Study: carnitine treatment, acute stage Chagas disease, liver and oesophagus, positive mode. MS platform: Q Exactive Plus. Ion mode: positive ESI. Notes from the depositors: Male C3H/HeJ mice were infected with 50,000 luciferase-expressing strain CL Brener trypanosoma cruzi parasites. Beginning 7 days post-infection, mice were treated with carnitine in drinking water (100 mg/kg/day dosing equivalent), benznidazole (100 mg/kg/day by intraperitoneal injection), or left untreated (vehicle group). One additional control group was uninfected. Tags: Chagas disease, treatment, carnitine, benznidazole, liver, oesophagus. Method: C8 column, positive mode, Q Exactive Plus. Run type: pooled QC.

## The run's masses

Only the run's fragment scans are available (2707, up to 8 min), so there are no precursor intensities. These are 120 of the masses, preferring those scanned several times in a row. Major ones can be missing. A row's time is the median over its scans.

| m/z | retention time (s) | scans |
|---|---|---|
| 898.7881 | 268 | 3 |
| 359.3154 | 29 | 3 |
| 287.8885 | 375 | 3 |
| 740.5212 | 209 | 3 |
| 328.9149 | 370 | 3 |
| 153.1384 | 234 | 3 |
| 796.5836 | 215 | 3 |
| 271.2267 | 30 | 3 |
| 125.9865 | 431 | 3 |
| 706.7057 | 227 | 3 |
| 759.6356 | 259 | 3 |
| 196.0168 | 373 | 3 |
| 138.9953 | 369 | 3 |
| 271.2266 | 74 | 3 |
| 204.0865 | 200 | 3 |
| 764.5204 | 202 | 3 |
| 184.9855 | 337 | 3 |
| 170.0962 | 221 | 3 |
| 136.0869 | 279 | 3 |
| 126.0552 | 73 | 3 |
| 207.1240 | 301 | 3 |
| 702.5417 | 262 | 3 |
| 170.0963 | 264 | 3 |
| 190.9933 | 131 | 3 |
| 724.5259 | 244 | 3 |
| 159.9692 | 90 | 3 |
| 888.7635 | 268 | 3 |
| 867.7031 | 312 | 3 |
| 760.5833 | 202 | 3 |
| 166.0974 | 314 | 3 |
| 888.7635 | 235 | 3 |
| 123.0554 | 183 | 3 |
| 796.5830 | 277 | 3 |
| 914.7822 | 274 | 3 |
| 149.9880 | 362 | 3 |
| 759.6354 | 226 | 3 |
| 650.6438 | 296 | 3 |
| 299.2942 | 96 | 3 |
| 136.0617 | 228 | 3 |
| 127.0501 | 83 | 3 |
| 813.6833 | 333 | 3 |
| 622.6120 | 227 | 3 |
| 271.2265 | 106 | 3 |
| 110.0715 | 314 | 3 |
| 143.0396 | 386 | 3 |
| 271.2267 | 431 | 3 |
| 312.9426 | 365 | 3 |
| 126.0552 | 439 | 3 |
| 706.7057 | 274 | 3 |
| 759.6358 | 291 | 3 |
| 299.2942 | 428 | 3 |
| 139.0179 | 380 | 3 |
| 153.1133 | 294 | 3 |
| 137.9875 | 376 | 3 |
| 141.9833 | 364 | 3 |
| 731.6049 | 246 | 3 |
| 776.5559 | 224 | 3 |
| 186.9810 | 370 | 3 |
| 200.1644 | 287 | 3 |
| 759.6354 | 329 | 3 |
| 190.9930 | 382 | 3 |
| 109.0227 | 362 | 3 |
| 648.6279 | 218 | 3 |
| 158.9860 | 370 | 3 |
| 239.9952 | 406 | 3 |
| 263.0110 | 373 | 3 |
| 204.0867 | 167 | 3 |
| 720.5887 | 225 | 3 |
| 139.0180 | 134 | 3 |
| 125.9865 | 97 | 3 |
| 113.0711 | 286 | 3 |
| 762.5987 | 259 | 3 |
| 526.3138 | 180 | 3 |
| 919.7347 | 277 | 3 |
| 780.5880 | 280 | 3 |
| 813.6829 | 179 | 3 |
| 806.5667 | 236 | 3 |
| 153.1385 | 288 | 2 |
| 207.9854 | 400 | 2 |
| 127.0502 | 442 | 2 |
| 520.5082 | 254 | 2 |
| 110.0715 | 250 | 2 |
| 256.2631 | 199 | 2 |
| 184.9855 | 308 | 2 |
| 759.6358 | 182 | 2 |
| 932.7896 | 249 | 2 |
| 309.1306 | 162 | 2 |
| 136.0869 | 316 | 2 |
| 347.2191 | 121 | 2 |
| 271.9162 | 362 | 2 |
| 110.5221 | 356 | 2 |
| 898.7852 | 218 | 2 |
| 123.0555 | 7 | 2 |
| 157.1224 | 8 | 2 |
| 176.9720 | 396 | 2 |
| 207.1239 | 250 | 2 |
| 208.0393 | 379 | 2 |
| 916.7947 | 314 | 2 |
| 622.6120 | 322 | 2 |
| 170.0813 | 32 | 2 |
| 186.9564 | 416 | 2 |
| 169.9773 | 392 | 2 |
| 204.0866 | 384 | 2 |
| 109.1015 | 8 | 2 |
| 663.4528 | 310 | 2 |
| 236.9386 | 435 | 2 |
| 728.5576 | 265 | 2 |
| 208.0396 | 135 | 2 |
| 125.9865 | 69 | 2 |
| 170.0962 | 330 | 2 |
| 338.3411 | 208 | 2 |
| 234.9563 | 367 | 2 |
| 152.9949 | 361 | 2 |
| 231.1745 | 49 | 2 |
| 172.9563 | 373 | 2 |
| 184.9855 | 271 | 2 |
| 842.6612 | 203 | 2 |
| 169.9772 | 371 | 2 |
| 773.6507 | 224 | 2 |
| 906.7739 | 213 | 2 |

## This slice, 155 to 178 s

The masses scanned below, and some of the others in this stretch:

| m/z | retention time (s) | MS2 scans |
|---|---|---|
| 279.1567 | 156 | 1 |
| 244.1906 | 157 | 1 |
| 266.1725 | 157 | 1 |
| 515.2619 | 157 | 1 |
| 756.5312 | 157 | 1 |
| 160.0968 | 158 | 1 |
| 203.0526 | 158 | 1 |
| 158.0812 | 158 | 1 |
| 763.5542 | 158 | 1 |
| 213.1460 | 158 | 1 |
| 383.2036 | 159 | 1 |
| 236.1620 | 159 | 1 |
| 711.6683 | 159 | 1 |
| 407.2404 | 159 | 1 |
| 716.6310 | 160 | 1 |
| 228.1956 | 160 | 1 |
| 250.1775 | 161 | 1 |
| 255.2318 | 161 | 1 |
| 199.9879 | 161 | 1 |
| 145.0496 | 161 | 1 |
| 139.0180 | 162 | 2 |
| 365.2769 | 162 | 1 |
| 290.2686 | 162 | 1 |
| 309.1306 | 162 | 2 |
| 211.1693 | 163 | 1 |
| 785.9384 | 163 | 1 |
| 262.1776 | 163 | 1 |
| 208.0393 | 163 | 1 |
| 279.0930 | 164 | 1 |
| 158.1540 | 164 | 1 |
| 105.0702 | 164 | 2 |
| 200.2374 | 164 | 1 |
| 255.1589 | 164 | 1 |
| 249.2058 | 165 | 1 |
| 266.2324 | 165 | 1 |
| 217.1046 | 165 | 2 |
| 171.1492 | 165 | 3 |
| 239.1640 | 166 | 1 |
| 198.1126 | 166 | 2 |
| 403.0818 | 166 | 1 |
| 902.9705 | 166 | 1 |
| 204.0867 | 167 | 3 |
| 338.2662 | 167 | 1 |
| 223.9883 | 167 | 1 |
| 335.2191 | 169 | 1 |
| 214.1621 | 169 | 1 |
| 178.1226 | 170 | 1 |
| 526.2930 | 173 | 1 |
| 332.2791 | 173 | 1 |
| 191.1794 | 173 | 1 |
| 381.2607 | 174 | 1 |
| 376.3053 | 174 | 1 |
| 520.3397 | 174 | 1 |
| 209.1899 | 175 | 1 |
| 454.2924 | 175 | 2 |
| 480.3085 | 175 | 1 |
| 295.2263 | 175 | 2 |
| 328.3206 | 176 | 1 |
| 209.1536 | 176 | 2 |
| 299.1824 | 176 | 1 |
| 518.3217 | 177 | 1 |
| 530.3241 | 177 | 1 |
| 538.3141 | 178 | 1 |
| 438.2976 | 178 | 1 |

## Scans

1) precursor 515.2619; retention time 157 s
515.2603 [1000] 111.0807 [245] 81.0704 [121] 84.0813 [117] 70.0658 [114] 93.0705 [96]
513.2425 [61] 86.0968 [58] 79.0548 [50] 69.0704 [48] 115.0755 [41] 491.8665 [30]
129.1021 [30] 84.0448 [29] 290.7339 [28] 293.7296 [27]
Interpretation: Fragments with one fitting formula: 129.1021 C6H13N2O+, 115.0755 C6H11O2+, 111.0807 C7H11O+, 93.0705 C7H9+, 86.0968 C5H12N+, 84.0813 C5H10N+, 84.0448 C4H6NO+, 81.0704 C6H9+, 79.0548 C6H7+, 69.0704 C5H9+. No formula scored well. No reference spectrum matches.

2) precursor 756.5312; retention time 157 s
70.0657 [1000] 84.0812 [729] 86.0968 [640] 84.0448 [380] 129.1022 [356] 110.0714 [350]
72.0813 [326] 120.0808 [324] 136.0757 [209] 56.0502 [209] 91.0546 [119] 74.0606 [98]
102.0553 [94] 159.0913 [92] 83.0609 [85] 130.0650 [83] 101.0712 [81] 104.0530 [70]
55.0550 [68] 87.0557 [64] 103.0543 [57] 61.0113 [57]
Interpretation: Fragments with one fitting formula: 136.0757 C8H10NO+, 130.0650 C9H8N+, 129.1022 C6H13N2O+, 120.0808 C8H10N+, 110.0714 C5H8N3+, 103.0543 C8H7+, 102.0553 C4H8NO2+, 101.0712 C4H9N2O+, 91.0546 C7H7+, 87.0557 C3H7N2O+, 86.0968 C5H12N+, 84.0812 C5H10N+, 84.0448 C4H6NO+, 83.0609 C4H7N2+, 74.0606 C3H8NO+, 72.0813 C4H10N+, 70.0657 C4H8N+. No formula scored well. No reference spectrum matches.

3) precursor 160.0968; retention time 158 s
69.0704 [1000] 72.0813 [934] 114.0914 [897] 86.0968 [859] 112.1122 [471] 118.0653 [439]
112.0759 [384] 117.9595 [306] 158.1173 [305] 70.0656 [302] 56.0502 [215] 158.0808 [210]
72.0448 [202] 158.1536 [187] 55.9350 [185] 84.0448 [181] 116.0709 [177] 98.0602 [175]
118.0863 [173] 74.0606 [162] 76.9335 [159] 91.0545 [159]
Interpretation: Likely formula C7H13NO3 ([M+H]+, ion C7H14NO3+). (p = 0.97).
Peak assignments: 56.0502 C3H6N+ | 69.0704 C5H9+ | 70.0656 C4H8N+ | 72.0448 C3H6NO+ | 72.0813 C4H10N+ | 74.0606 C3H8NO+ | 84.0448 C4H6NO+ | 86.0968 C5H12N+ | 98.0602 C5H8NO+ | 112.0759 C6H10NO+ | 114.0914 C6H12NO+ | 116.0709 C5H10NO2+ | 118.0863 C5H12NO2+

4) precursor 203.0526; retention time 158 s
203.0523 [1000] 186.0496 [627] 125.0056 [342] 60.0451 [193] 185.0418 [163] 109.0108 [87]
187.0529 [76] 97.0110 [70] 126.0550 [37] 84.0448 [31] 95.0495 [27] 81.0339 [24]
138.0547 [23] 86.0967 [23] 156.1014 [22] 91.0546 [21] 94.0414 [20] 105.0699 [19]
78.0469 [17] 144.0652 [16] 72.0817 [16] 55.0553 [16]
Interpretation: [M+H]+ of C12H10OS, probably Diphenylsulfoxide, [O-][S+](c1ccccc1)c1ccccc1. (p = 0.77).
Peak assignments: 95.0495 C6H7O+ | 97.0110 C5H5S+ | 109.0108 C6H5S+ | 125.0056 C6H5OS+ (*[S+]([O-])c1ccccc1) | 185.0418 C12H9S+ | 186.0496 C12H10S+• | 203.0523 precursor
Candidates for C12H10OS [M+H]+, with the chance of each: Diphenylsulfoxide, [O-][S+](c1ccccc1)c1ccccc1, p=0.77 | none of these, p=0.23

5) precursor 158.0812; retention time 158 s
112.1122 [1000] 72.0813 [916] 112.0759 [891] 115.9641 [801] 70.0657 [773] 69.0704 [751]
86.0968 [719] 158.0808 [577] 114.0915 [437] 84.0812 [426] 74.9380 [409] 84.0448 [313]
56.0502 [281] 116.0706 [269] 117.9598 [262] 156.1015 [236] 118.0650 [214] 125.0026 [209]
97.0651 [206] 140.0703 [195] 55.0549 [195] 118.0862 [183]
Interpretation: Likely formula C7H11NO3 ([M+H]+, ion C7H12NO3+). (p = 0.80).
Peak assignments: 55.0549 C4H7+ | 56.0502 C3H6N+ | 69.0704 C5H9+ | 70.0657 C4H8N+ | 72.0813 C4H10N+ | 84.0448 C4H6NO+ | 84.0812 C5H10N+ | 86.0968 C5H12N+ | 97.0651 C6H9O+ | 112.0759 C6H10NO+ | 114.0915 C6H12NO+ | 116.0706 C5H10NO2+ | 140.0703 C7H10NO2+ | 158.0808 precursor

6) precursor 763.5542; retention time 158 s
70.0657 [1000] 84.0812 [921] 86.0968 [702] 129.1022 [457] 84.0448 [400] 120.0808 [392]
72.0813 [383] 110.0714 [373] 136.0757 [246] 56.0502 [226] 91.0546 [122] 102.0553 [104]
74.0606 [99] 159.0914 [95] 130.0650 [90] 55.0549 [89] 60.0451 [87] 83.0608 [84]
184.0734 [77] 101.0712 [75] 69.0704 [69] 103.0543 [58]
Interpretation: Fragments with one fitting formula: 159.0914 C10H11N2+, 136.0757 C8H10NO+, 130.0650 C9H8N+, 129.1022 C6H13N2O+, 120.0808 C8H10N+, 110.0714 C5H8N3+, 103.0543 C8H7+, 102.0553 C4H8NO2+, 101.0712 C4H9N2O+, 91.0546 C7H7+, 86.0968 C5H12N+, 84.0812 C5H10N+, 84.0448 C4H6NO+, 83.0608 C4H7N2+, 74.0606 C3H8NO+, 72.0813 C4H10N+, 70.0657 C4H8N+, 69.0704 C5H9+. No formula scored well. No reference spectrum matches.

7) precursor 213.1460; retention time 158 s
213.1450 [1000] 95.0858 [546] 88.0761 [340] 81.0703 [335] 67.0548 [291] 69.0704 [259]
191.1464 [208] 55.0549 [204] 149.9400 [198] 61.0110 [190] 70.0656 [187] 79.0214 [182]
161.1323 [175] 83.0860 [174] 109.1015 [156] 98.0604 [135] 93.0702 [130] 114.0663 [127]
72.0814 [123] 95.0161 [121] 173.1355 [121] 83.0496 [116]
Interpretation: Fragments with one fitting formula: 114.0663 C4H8N3O+. Ranked ion formulas (unconfirmed): C8H17N6O+, score 0.08. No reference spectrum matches.

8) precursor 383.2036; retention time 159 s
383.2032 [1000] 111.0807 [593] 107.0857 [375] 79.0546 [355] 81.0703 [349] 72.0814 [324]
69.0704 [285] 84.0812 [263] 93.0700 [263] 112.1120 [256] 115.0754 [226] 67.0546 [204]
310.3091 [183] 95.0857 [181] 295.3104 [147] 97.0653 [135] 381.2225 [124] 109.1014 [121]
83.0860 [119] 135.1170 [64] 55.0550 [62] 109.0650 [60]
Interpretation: Fragments with one fitting formula: 135.1170 C10H15+, 115.0754 C6H11O2+, 112.1120 C7H14N+, 111.0807 C7H11O+, 109.1014 C8H13+, 109.0650 C7H9O+, 107.0857 C8H11+, 97.0653 C6H9O+, 95.0857 C7H11+, 93.0700 C7H9+, 84.0812 C5H10N+, 83.0860 C6H11+, 81.0703 C6H9+, 79.0546 C6H7+, 72.0814 C4H10N+, 69.0704 C5H9+, 67.0546 C5H7+. No formula scored well. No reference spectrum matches.

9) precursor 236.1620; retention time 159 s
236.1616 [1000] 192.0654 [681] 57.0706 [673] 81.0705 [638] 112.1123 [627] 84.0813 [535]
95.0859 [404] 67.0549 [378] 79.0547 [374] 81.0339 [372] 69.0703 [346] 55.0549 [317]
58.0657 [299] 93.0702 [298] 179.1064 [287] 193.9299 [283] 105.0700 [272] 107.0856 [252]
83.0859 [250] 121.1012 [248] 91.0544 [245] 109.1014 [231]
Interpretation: The ion is C12H23NNaO2+. Another ion of the same compound would help confirm this. (p = 0.95).
Peak assignments: 55.0549 C4H7+ | 57.0706 C4H9+ | 58.0657 C3H8N+ | 67.0549 C5H7+ | 69.0703 C5H9+ | 79.0547 C6H7+ | 81.0339 C5H5O+ | 81.0705 C6H9+ | 83.0859 C6H11+ | 84.0813 C5H10N+ | 91.0544 C7H7+ | 93.0702 C7H9+ | 95.0859 C7H11+ | 105.0700 C8H9+ | 107.0856 C8H11+ | 109.1014 C8H13+ | 112.1123 C7H14N+ | 121.1012 C9H13+ | 236.1616 precursor

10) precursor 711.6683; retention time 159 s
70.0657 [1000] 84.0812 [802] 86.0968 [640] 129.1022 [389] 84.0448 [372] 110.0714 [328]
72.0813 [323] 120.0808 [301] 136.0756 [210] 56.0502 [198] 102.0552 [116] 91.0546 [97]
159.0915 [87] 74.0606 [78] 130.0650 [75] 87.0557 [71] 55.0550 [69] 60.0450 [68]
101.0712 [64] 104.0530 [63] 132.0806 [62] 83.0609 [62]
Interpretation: Fragments with one fitting formula: 159.0915 C10H11N2+, 136.0756 C8H10NO+, 132.0806 C9H10N+, 130.0650 C9H8N+, 129.1022 C6H13N2O+, 120.0808 C8H10N+, 110.0714 C5H8N3+, 102.0552 C4H8NO2+, 101.0712 C4H9N2O+, 91.0546 C7H7+, 87.0557 C3H7N2O+, 86.0968 C5H12N+, 84.0812 C5H10N+, 84.0448 C4H6NO+, 83.0609 C4H7N2+, 74.0606 C3H8NO+, 72.0813 C4H10N+, 70.0657 C4H8N+, 60.0450 C2H6NO+. No formula scored well. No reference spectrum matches.

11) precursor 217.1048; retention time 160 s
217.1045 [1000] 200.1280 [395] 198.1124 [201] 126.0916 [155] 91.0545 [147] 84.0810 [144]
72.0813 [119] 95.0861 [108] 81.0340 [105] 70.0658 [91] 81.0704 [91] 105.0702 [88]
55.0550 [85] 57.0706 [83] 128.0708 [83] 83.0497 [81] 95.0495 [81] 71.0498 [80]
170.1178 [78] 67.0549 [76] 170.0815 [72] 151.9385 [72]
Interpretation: Fragments with one fitting formula: 170.0815 C8H12NO3+, 126.0916 C7H12NO+, 105.0702 C8H9+, 91.0545 C7H7+, 84.0810 C5H10N+, 81.0704 C6H9+, 72.0813 C4H10N+, 70.0658 C4H8N+, 67.0549 C5H7+. No formula scored well. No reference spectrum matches.

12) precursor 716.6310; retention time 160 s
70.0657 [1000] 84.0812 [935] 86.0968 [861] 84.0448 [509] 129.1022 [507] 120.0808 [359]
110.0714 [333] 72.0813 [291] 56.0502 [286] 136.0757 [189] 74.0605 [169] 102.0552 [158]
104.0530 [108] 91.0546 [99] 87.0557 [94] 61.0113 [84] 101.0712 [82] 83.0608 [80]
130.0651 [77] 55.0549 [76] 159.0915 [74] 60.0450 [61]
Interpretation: Fragments with one fitting formula: 159.0915 C10H11N2+, 136.0757 C8H10NO+, 130.0651 C9H8N+, 129.1022 C6H13N2O+, 120.0808 C8H10N+, 110.0714 C5H8N3+, 102.0552 C4H8NO2+, 101.0712 C4H9N2O+, 91.0546 C7H7+, 87.0557 C3H7N2O+, 86.0968 C5H12N+, 84.0812 C5H10N+, 84.0448 C4H6NO+, 83.0608 C4H7N2+, 74.0605 C3H8NO+, 72.0813 C4H10N+, 70.0657 C4H8N+, 60.0450 C2H6NO+, 55.0549 C4H7+. Ranked ion formulas (unconfirmed): C41H86N3O4S+, score 0.23. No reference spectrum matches.

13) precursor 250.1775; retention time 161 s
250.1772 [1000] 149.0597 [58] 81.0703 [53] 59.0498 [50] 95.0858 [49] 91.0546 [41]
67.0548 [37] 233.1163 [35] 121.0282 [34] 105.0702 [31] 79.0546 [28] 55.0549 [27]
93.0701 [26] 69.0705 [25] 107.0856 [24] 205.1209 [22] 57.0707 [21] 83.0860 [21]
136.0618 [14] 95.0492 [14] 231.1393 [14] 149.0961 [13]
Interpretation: The ion is C13H25NNaO2+. Another ion of the same compound would help confirm this. (p = 0.97).
Peak assignments: 55.0549 C4H7+ | 57.0707 C4H9+ | 59.0498 C3H7O+ | 67.0548 C5H7+ | 69.0705 C5H9+ | 79.0546 C6H7+ | 81.0703 C6H9+ | 83.0860 C6H11+ | 91.0546 C7H7+ | 93.0701 C7H9+ | 95.0492 C6H7O+ | 95.0858 C7H11+ | 105.0702 C8H9+ | 107.0856 C8H11+ | 149.0961 C10H13O+ | 205.1209 C11H18NaO2+ | 250.1772 precursor

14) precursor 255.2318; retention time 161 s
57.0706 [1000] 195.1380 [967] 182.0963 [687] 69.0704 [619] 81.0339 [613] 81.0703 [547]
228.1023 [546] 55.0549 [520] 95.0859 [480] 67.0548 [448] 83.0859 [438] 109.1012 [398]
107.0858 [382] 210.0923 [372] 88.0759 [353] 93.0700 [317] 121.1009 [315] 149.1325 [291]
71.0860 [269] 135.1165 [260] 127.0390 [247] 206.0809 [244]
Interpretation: Fragments with one fitting formula: 109.1012 C8H13+, 95.0859 C7H11+, 83.0859 C6H11+, 81.0703 C6H9+, 71.0860 C5H11+, 69.0704 C5H9+, 67.0548 C5H7+. No formula scored well. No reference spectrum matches.

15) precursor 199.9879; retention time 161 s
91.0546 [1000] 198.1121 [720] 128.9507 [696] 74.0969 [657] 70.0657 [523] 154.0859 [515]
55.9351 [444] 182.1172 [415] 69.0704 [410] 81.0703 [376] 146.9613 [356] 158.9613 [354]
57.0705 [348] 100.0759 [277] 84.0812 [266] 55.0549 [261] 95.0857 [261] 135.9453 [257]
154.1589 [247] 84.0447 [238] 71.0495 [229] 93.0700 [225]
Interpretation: Probably not a sample metabolite as such: iron adduct ion, FeC5H8N2O3+. This scan alone may not settle the call. (p = 0.94)

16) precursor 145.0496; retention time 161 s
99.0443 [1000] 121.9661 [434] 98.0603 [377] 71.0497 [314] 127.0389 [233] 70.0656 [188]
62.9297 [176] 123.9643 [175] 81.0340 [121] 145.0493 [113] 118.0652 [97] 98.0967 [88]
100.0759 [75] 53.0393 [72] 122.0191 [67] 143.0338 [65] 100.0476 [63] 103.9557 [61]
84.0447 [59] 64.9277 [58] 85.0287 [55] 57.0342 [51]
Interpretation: Mass differences fit H2O to 127.0389, CH2O2 to 99.0443, CH2O2 + H2O to 81.0340, C2H2O3 to 71.0497. Fragments with one fitting formula: 127.0389 C6H7O3+, 99.0443 C5H7O2+, 85.0287 C4H5O2+, 84.0447 C4H6NO+, 81.0340 C5H5O+, 71.0497 C4H7O+. No formula scored well. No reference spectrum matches.

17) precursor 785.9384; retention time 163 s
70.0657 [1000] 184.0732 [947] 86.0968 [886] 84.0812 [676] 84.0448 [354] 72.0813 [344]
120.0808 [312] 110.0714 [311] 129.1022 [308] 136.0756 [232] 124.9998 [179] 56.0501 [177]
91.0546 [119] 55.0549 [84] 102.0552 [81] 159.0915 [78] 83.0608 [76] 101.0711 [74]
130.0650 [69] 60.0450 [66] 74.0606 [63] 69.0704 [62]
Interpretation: Fragments with one fitting formula: 159.0915 C10H11N2+, 136.0756 C8H10NO+, 130.0650 C9H8N+, 129.1022 C6H13N2O+, 120.0808 C8H10N+, 110.0714 C5H8N3+, 102.0552 C4H8NO2+, 101.0711 C4H9N2O+, 91.0546 C7H7+, 86.0968 C5H12N+, 84.0812 C5H10N+, 84.0448 C4H6NO+, 83.0608 C4H7N2+, 74.0606 C3H8NO+, 72.0813 C4H10N+, 70.0657 C4H8N+, 69.0704 C5H9+, 60.0450 C2H6NO+. No formula scored well. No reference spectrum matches.

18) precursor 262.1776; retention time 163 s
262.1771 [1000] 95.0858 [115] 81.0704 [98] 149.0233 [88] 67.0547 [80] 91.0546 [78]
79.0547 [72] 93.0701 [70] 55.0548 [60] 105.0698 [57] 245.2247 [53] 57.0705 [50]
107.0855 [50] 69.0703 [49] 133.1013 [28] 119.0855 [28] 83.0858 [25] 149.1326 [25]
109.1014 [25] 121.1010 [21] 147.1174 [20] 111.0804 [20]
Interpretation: The ion is C14H25NNaO2+. Another ion of the same compound would help confirm this. (p = 0.96).
Peak assignments: 55.0548 C4H7+ | 57.0705 C4H9+ | 67.0547 C5H7+ | 69.0703 C5H9+ | 79.0547 C6H7+ | 81.0704 C6H9+ | 83.0858 C6H11+ | 91.0546 C7H7+ | 93.0701 C7H9+ | 95.0858 C7H11+ | 105.0698 C8H9+ | 107.0855 C8H11+ | 109.1014 C8H13+ | 111.0804 C7H11O+ | 119.0855 C9H11+ | 121.1010 C9H13+ | 133.1013 C10H13+ | 147.1174 C11H15+ | 149.1326 C11H17+ | 262.1771 precursor

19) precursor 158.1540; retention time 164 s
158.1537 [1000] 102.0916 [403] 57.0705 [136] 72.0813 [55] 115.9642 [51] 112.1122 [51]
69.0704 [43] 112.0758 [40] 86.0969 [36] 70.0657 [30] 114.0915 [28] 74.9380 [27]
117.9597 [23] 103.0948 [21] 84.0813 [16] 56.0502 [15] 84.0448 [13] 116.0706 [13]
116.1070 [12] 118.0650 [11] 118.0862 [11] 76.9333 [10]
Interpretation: Likely formula C9H19NO ([M+H]+, ion C9H20NO+). (p = 0.79).
Peak assignments: 57.0705 C4H9+ | 69.0704 C5H9+ | 70.0657 C4H8N+ | 72.0813 C4H10N+ | 86.0969 C5H12N+ | 102.0916 C5H12NO+ | 112.1122 C7H14N+ | 114.0915 C6H12NO+ | 158.1537 precursor

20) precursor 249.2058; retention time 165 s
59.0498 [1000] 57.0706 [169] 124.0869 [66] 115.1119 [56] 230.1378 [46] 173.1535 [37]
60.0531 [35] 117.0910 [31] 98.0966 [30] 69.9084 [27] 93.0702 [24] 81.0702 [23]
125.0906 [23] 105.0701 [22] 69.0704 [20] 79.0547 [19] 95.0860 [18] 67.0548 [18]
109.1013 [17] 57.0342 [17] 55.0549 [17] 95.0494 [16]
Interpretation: Likely formula C13H28O4 ([M+H]+, ion C13H29O4+). (p = 0.97). Likely class: Organooxygen compounds.
Peak assignments: 57.0706 C4H9+ | 59.0498 C3H7O+ | 115.1119 C7H15O+
Candidates for C13H28O4 [M+H]+, with the chance of each: Tri(propylene glycol) butyl ether, CCCCOCC(C)OCC(C)OCC(C)O, p=0.11 | 2-[2-(2-butoxypropoxy)propoxy]propan-1-ol, CCCCOC(C)COC(C)COC(C)CO, p=0.04 | 3-[3-(3-butoxypropoxy)propoxy]propan-1-ol, CCCCOCCCOCCCOCCCO, p=0.03 | none of these, p=0.82

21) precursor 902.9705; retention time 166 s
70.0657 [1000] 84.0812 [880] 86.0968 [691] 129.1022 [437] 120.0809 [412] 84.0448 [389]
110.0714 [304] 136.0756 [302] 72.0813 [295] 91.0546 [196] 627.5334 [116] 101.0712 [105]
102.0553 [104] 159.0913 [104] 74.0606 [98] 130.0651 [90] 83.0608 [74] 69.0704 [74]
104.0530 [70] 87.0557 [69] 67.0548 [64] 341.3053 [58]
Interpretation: Fragments with one fitting formula: 136.0756 C8H10NO+, 130.0651 C9H8N+, 129.1022 C6H13N2O+, 120.0809 C8H10N+, 110.0714 C5H8N3+, 102.0553 C4H8NO2+, 101.0712 C4H9N2O+, 91.0546 C7H7+, 87.0557 C3H7N2O+, 86.0968 C5H12N+, 84.0812 C5H10N+, 84.0448 C4H6NO+, 83.0608 C4H7N2+, 74.0606 C3H8NO+, 72.0813 C4H10N+, 70.0657 C4H8N+, 69.0704 C5H9+, 67.0548 C5H7+. No formula scored well. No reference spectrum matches.

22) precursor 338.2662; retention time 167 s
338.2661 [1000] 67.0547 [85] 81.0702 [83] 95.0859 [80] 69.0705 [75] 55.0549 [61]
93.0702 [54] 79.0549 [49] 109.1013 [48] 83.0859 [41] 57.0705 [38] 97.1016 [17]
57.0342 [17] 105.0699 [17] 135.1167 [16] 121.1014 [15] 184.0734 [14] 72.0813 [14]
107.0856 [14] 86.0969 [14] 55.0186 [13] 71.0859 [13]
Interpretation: Likely formula C18H37NO3 ([M+Na]+, ion C18H37NNaO3+). Another ion of the same compound would help confirm this. (p = 0.92).
Peak assignments: 55.0186 C3H3O+ | 55.0549 C4H7+ | 57.0342 C3H5O+ | 57.0705 C4H9+ | 67.0547 C5H7+ | 69.0705 C5H9+ | 71.0859 C5H11+ | 72.0813 C4H10N+ | 79.0549 C6H7+ | 81.0702 C6H9+ | 83.0859 C6H11+ | 86.0969 C5H12N+ | 93.0702 C7H9+ | 95.0859 C7H11+ | 97.1016 C7H13+ | 105.0699 C8H9+ | 107.0856 C8H11+ | 109.1013 C8H13+ | 121.1014 C9H13+ | 135.1167 C10H15+ | 338.2661 precursor

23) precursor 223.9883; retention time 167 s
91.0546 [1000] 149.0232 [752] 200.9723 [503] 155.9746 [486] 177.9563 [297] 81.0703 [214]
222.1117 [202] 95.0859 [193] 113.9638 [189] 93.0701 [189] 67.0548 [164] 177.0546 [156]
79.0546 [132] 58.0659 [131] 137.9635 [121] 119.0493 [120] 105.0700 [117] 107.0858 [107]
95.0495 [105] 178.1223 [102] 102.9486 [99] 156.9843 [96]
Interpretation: Reads as inorganic or metal-containing ion. This scan alone may not settle the call. (p = 0.78)

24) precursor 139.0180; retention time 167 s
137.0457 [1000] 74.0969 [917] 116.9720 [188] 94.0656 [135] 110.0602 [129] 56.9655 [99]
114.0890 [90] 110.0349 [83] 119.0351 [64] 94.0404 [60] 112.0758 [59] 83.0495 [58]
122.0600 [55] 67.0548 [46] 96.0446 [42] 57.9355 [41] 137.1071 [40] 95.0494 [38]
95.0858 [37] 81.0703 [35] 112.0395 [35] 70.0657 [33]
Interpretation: No formula scored well. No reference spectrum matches.

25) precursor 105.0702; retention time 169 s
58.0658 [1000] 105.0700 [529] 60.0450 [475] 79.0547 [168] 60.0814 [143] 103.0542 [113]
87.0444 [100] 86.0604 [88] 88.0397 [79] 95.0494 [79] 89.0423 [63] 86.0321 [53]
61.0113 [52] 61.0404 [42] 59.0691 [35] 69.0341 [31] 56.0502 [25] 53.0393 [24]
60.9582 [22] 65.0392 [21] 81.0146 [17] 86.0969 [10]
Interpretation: Tentative composition C8H9+. This scan alone may not settle the call.

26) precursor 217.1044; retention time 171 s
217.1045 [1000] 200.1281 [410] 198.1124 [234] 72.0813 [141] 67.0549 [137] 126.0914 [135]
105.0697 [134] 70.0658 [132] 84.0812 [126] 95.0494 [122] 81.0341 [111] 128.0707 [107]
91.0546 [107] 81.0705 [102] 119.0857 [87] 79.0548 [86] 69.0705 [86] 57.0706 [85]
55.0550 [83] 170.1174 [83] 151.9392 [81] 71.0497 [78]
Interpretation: Fragments with one fitting formula: 126.0914 C7H12NO+, 119.0857 C9H11+, 105.0697 C8H9+, 91.0546 C7H7+, 84.0812 C5H10N+, 81.0705 C6H9+, 79.0548 C6H7+. No formula scored well. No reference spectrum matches.

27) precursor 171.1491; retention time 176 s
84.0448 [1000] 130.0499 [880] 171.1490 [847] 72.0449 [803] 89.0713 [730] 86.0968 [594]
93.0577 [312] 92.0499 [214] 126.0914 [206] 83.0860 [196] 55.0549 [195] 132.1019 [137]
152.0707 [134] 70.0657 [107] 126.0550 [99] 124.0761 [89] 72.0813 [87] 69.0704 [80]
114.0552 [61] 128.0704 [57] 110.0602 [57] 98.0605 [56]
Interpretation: Tentative composition C9H19N2O+. (p = 0.57).
Peak assignments: 55.0549 C4H7+ | 69.0704 C5H9+ | 70.0657 C4H8N+ | 72.0449 C3H6NO+ | 72.0813 C4H10N+ | 83.0860 C6H11+ | 84.0448 C4H6NO+ | 86.0968 C5H12N+ | 89.0713 C3H9N2O+ | 92.0499 C6H6N+ | 93.0577 C6H7N+• | 98.0605 C5H8NO+ | 126.0914 C7H12NO+ | 171.1490 precursor

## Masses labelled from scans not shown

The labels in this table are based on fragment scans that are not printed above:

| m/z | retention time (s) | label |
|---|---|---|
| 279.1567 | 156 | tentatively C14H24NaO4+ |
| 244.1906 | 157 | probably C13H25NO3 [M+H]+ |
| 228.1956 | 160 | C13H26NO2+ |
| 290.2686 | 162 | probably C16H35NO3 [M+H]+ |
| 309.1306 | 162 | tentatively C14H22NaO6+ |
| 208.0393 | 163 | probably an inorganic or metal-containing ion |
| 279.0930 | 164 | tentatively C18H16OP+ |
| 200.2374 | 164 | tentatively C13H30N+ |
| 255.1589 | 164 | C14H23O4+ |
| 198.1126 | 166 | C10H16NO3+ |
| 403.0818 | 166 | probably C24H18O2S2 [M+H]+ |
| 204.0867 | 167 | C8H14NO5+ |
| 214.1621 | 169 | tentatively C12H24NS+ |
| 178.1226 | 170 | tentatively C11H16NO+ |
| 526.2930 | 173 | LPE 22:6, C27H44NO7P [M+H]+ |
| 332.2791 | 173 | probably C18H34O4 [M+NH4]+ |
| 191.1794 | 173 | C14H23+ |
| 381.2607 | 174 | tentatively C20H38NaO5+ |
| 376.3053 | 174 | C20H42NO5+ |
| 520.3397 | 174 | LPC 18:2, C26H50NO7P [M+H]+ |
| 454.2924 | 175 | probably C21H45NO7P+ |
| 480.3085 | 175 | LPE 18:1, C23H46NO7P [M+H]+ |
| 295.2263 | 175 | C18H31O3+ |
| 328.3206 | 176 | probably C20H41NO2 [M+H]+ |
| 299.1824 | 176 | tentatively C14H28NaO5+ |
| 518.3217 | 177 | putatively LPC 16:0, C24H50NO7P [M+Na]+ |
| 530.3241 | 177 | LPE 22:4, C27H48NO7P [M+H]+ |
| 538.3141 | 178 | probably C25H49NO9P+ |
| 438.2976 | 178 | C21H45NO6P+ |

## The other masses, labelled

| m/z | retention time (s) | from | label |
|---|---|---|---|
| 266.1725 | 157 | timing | probably [M+Na]+ of the molecule that gives 244.1906 (C13H25NO3) |
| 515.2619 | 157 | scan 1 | no label |
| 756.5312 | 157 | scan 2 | no label |
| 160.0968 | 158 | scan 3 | probably C7H13NO3 [M+H]+ |
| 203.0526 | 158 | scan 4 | likely Diphenylsulfoxide, C12H10OS [M+H]+, usually a lab contaminant |
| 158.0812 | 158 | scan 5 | probably C7H11NO3 [M+H]+ |
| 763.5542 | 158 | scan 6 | no label |
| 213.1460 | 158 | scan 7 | no label |
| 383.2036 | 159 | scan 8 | no label |
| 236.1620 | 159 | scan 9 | probably C12H23NNaO2+ |
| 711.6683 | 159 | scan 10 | no label |
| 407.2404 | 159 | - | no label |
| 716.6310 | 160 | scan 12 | no label |
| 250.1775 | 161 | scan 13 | probably C13H25NNaO2+ |
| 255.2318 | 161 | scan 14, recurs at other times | no label (perhaps background, or a peak's tail) |
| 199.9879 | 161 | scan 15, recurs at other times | probably an iron adduct ion (perhaps background, or a peak's tail) |
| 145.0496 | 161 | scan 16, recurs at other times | no label (perhaps background, or a peak's tail) |
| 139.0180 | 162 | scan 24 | no label |
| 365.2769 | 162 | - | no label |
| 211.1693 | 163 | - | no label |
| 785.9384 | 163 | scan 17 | no label |
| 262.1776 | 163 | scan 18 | probably C14H25NNaO2+ |
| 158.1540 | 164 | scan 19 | probably C9H19NO [M+H]+ |
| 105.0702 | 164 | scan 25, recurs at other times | tentatively C8H9+ (perhaps background, or a peak's tail) |
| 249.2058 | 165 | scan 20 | probably C13H28O4 [M+H]+ |
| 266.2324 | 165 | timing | probably [M+NH4]+ of the molecule that gives 249.2058 (C13H28O4) |
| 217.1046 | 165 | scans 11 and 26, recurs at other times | no label (perhaps background, or a peak's tail) |
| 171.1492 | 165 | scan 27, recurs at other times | tentatively C9H19N2O+ (perhaps background, or a peak's tail) |
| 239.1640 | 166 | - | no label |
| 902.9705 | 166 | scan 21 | no label |
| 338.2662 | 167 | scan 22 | probably C18H37NO3 [M+Na]+ |
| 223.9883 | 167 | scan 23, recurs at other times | probably an inorganic or metal-containing ion (perhaps background, or a peak's tail) |
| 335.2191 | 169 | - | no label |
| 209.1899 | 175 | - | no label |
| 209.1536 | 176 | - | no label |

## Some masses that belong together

- At 157 s, 2 masses probably come from one molecule, C13H25NO3: 244.1906 [M+H]+ and 266.1725 [M+Na]+.
- At 165 s, 2 masses probably come from one molecule, C13H28O4: 249.2058 [M+H]+ and 266.2324 [M+NH4]+.